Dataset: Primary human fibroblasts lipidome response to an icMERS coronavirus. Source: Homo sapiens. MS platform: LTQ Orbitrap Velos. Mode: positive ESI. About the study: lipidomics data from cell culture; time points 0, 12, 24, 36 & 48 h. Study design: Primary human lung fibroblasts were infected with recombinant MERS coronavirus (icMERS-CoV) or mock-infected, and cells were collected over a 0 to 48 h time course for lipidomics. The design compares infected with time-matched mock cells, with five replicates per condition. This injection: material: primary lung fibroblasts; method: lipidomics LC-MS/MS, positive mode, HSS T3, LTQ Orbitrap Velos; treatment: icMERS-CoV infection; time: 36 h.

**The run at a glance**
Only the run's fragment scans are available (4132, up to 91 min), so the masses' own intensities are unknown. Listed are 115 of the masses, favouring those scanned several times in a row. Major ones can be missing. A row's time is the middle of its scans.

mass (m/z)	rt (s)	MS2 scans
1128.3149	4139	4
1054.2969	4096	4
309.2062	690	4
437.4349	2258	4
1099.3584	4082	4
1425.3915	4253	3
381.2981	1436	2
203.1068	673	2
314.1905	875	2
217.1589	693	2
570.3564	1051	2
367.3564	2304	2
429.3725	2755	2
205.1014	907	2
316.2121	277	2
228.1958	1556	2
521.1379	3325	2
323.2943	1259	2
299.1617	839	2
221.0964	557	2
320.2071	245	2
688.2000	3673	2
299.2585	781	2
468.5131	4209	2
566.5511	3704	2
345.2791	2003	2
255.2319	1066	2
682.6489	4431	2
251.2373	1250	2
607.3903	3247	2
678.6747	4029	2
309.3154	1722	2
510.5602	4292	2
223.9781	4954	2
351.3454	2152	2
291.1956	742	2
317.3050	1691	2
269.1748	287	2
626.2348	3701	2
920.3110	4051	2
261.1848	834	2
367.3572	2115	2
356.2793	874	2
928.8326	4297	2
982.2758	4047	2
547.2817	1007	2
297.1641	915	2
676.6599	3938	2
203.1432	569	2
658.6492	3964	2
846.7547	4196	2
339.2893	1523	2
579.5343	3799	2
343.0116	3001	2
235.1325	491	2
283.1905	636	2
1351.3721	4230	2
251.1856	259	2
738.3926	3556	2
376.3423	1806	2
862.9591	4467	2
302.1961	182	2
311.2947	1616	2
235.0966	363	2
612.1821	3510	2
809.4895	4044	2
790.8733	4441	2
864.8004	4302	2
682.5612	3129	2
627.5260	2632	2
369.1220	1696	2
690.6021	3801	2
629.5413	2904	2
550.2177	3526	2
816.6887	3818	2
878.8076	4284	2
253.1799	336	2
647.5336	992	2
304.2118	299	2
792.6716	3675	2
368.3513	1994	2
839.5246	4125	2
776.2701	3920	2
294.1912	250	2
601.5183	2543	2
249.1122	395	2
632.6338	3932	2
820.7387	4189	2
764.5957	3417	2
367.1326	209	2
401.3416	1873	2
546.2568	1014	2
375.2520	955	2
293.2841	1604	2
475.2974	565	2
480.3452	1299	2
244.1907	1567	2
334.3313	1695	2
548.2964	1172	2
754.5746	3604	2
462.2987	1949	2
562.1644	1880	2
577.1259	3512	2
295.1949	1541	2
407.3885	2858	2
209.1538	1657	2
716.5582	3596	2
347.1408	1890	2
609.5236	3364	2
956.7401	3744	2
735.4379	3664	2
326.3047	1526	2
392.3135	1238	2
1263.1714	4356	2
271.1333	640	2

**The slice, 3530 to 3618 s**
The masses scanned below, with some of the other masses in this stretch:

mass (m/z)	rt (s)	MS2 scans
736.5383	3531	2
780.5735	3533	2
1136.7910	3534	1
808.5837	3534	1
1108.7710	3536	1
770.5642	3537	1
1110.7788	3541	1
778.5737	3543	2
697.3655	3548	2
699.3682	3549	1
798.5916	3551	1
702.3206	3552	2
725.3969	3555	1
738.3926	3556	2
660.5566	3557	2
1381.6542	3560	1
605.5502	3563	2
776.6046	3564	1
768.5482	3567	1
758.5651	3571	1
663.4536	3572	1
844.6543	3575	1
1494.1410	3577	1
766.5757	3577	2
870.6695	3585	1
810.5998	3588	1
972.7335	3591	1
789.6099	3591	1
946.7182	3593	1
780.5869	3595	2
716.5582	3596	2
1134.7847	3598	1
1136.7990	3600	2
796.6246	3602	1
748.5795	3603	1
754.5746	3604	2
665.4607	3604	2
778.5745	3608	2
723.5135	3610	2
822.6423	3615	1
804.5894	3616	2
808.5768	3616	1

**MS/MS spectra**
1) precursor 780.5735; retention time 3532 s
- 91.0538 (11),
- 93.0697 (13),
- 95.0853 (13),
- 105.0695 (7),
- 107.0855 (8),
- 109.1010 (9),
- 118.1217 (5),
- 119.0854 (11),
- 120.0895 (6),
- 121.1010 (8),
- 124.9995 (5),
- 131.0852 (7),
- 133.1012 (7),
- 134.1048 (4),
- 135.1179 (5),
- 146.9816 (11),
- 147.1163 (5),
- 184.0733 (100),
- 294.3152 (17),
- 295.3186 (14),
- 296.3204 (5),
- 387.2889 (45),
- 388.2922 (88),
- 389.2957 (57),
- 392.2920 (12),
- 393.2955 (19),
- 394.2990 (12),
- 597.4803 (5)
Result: Low-mass fragments fit 133.1012 C10H13+, 131.0852 C10H11+, 121.1010 C9H13+, 119.0854 C9H11+, 109.1010 C8H13+, 107.0855 C8H11+, 105.0695 C8H9+, 95.0853 C7H11+, 93.0697 C7H9+, 91.0538 C7H7+. No confident formula. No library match.

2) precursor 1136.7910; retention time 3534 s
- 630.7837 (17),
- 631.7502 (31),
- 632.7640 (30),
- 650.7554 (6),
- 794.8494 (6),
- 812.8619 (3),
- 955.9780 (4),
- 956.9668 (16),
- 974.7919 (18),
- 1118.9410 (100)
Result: Tentative composition C60H112NO18+. The selected precursor is its M+2 isotope peak.

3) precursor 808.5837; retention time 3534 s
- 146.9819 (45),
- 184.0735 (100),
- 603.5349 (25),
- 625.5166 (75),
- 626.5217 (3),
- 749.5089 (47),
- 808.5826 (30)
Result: Tentative composition C44H84NNaO8P+. Class: Glycerophospholipids. This scan alone may not settle the call.
Peak assignments: 808.5826 = C44H84NNaO8P+ (precursor) | 749.5089 = C41H75NaO8P+ (C3H9N lost) | 146.9819 = C2H5NaO4P+

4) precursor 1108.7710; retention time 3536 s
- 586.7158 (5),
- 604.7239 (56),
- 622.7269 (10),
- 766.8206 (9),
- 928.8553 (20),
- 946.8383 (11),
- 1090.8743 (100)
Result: Tentative composition C58H110NO18+. This scan alone may not settle the call. Some main peaks are unassigned, so the spectrum may be mixed.

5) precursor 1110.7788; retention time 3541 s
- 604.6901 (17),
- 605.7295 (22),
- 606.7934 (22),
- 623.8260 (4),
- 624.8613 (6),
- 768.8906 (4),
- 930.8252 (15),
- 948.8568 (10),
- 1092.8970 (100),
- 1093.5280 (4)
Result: Tentative composition C58H110NO18+. The selected precursor is its M+2 isotope peak.

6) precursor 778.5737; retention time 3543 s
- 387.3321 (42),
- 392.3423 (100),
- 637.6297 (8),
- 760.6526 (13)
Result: Ion formula C45H81NO7P+; adduct and structure open. This scan alone may not settle the call.

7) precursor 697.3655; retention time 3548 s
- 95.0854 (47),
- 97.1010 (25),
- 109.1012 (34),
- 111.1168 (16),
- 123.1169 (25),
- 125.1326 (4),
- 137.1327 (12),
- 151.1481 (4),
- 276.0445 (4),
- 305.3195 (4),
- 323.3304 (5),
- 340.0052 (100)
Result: Low-mass fragments fit 137.1327 C10H17+, 123.1169 C9H15+, 111.1168 C8H15+, 109.1012 C8H13+, 97.1010 C7H13+, 95.0854 C7H11+. No confident formula. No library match.

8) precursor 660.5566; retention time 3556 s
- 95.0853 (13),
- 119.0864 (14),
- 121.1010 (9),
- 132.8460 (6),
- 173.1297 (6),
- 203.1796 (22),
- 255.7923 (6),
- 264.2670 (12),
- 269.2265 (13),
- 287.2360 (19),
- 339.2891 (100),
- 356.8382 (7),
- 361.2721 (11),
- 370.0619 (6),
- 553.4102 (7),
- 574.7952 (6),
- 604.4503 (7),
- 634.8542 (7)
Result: Tentative composition C41H74NO5+.
Peak assignments: 361.2721 = C23H37O3+ | 339.2891 = C21H39O3+ | 287.2360 = C20H31O+ | 269.2265 = C20H29+ | 203.1796 = C15H23+ | 121.1010 = C9H13+ | 119.0864 = C9H11+ | 95.0853 = C7H11+

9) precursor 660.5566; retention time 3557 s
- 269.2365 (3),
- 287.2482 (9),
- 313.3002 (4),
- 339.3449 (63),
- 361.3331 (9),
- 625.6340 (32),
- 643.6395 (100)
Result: Likely inorganic or metal-containing ion.

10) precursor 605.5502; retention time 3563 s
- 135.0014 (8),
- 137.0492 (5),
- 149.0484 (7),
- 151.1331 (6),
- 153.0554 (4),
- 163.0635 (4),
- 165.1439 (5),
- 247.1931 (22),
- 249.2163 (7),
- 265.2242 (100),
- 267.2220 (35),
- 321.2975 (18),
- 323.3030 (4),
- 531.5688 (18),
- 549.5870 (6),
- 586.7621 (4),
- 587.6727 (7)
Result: Ion formula C39H73O4+; adduct and structure open. This scan alone may not settle the call. Some main peaks are unassigned, so the spectrum may be mixed.

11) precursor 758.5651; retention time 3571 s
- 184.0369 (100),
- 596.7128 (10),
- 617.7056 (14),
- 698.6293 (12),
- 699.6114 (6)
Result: A weak lead: PC 34:2, C42H80NO8P, [M+H]+. This scan alone may not settle the call.
Peak assignments: 184.0369 = C4H11NO5P+

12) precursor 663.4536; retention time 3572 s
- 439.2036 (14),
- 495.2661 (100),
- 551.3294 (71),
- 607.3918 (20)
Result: Likely Tris(2,4-di-tert-butylphenyl)phosphate, CC(C)(C)c1ccc(OP(=O)(Oc2ccc(C(C)(C)C)cc2C(C)(C)C)Oc2ccc(C(C)(C)C)cc2C(C)(C)C)c(C(C)(C)C)c1 (C42H63O4P, [M+H]+).
Possible structures for C42H63O4P [M+H]+ (probability): Tris(2,4-di-tert-butylphenyl)phosphate, CC(C)(C)c1ccc(OP(=O)(Oc2ccc(C(C)(C)C)cc2C(C)(C)C)Oc2ccc(C(C)(C)C)cc2C(C)(C)C)c(C(C)(C)C)c1, p=80% | tris(3,5-ditert-butylphenyl) phosphate, CC(C)(C)c1cc(OP(=O)(Oc2cc(C(C)(C)C)cc(C(C)(C)C)c2)Oc2cc(C(C)(C)C)cc(C(C)(C)C)c2)cc(C(C)(C)C)c1, p=4% | none of these, p=16%
Peak assignments: 607.3918 = C38H56O4P+ (C4H8 lost) | 551.3294 = C34H48O4P+ | 495.2661 = C30H40O4P+ | 439.2036 = C26H32O4P+

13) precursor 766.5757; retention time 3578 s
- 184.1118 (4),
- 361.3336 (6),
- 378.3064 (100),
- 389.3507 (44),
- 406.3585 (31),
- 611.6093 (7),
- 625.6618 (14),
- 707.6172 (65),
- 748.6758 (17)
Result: Ion formula C44H81NO7P+; adduct and structure open. This scan alone may not settle the call.

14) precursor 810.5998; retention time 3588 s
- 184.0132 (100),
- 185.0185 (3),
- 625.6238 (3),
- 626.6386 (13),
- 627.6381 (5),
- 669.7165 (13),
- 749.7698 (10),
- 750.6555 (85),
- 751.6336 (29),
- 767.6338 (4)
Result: Tentative composition C46H85NO8P+.

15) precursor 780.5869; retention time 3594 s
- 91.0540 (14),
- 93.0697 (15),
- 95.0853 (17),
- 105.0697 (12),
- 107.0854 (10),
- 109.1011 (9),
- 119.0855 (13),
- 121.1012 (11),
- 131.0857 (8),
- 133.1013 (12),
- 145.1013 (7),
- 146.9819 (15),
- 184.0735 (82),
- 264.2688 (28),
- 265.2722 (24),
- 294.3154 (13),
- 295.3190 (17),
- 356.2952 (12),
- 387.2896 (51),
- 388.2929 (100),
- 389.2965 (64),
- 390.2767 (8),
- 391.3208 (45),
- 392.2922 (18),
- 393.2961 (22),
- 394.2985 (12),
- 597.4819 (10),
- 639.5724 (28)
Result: Low-mass fragments fit 145.1013 C11H13+, 133.1013 C10H13+, 131.0857 C10H11+, 121.1012 C9H13+, 119.0855 C9H11+, 109.1011 C8H13+, 107.0854 C8H11+, 105.0697 C8H9+, 95.0853 C7H11+, 93.0697 C7H9+, 91.0540 C7H7+. No confident formula. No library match.

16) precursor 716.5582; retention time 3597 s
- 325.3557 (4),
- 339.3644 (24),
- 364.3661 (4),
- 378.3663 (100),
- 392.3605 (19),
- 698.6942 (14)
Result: Ion formula C40H79NO7P+; adduct and structure open. This scan alone may not settle the call. Some main peaks are unassigned, so the spectrum may be mixed.

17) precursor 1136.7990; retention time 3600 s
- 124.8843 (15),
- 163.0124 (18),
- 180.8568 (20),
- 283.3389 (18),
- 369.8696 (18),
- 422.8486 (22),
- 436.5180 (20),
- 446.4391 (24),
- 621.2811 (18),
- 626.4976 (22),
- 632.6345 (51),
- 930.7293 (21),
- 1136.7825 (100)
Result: Tentative composition C60H114NO18+. This scan alone may not settle the call.

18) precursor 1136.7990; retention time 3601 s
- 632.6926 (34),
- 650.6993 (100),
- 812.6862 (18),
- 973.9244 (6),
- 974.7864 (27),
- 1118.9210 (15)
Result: Tentative composition C60H114NO18+. This scan alone may not settle the call.

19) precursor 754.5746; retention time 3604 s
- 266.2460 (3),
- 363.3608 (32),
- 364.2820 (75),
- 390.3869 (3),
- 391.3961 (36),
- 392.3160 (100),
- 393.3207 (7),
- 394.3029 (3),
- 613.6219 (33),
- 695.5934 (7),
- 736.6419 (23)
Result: Tentative composition C43H81NO7P+.

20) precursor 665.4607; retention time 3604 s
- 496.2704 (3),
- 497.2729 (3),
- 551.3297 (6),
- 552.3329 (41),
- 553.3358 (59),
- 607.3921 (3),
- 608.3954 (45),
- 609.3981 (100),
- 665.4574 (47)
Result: Tentative composition C42H64O4P+. The selected precursor is its M+2 isotope peak.

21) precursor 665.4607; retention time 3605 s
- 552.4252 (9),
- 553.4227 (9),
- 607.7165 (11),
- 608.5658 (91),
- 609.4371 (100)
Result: Tentative composition C42H64O4P+. The selected precursor is its M+2 isotope peak.

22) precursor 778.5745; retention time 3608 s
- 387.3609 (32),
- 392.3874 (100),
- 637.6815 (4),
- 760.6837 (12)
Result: Tentative composition C45H81NO7P+.
Peak assignments: 392.3874 = C26H50NO+ | 387.3609 = C27H47O+

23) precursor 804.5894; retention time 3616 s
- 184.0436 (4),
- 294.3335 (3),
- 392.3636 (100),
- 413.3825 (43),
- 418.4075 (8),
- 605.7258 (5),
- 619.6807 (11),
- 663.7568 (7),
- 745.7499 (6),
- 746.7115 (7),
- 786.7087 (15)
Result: Ion formula C47H83NO7P+; adduct and structure open. Class: Glycerophospholipids. This scan alone may not settle the call.

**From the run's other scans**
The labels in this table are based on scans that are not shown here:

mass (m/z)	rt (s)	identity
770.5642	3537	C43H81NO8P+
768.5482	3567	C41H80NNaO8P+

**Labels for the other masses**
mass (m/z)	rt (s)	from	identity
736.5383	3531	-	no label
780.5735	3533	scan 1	no label
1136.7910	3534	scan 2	perhaps an isotope peak of C60H112NO18+
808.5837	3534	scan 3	tentatively C44H84NNaO8P+
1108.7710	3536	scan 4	tentatively C58H110NO18+ (the spectrum may be mixed)
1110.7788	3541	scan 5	perhaps an isotope peak of C58H110NO18+
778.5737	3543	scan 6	probably C45H81NO7P+
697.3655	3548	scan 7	no label
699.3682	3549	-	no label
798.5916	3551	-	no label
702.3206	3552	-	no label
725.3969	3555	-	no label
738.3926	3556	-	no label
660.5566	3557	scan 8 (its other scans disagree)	tentatively C41H74NO5+
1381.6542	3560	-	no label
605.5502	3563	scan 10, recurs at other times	probably C39H73O4+ (the spectrum may be mixed) (perhaps background, or a peak's tail)
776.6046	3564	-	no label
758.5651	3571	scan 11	tentatively PC 34:2, C42H80NO8P [M+H]+
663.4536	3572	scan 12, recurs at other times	likely Tris(2,4-di-tert-butylphenyl)phosphate, C42H63O4P [M+H]+, usually a lab contaminant (perhaps background, or a peak's tail)
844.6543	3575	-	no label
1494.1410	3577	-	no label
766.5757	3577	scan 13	probably C44H81NO7P+
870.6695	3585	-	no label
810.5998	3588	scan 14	tentatively C46H85NO8P+
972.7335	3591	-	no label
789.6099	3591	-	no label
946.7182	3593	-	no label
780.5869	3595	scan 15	no label
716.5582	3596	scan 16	probably C40H79NO7P+ (the spectrum may be mixed)
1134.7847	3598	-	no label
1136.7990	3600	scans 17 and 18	tentatively C60H114NO18+
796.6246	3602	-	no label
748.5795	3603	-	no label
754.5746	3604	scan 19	tentatively C43H81NO7P+
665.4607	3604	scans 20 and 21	perhaps an isotope peak of C42H64O4P+
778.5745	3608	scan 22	tentatively C45H81NO7P+
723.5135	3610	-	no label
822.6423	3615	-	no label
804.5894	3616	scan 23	probably C47H83NO7P+
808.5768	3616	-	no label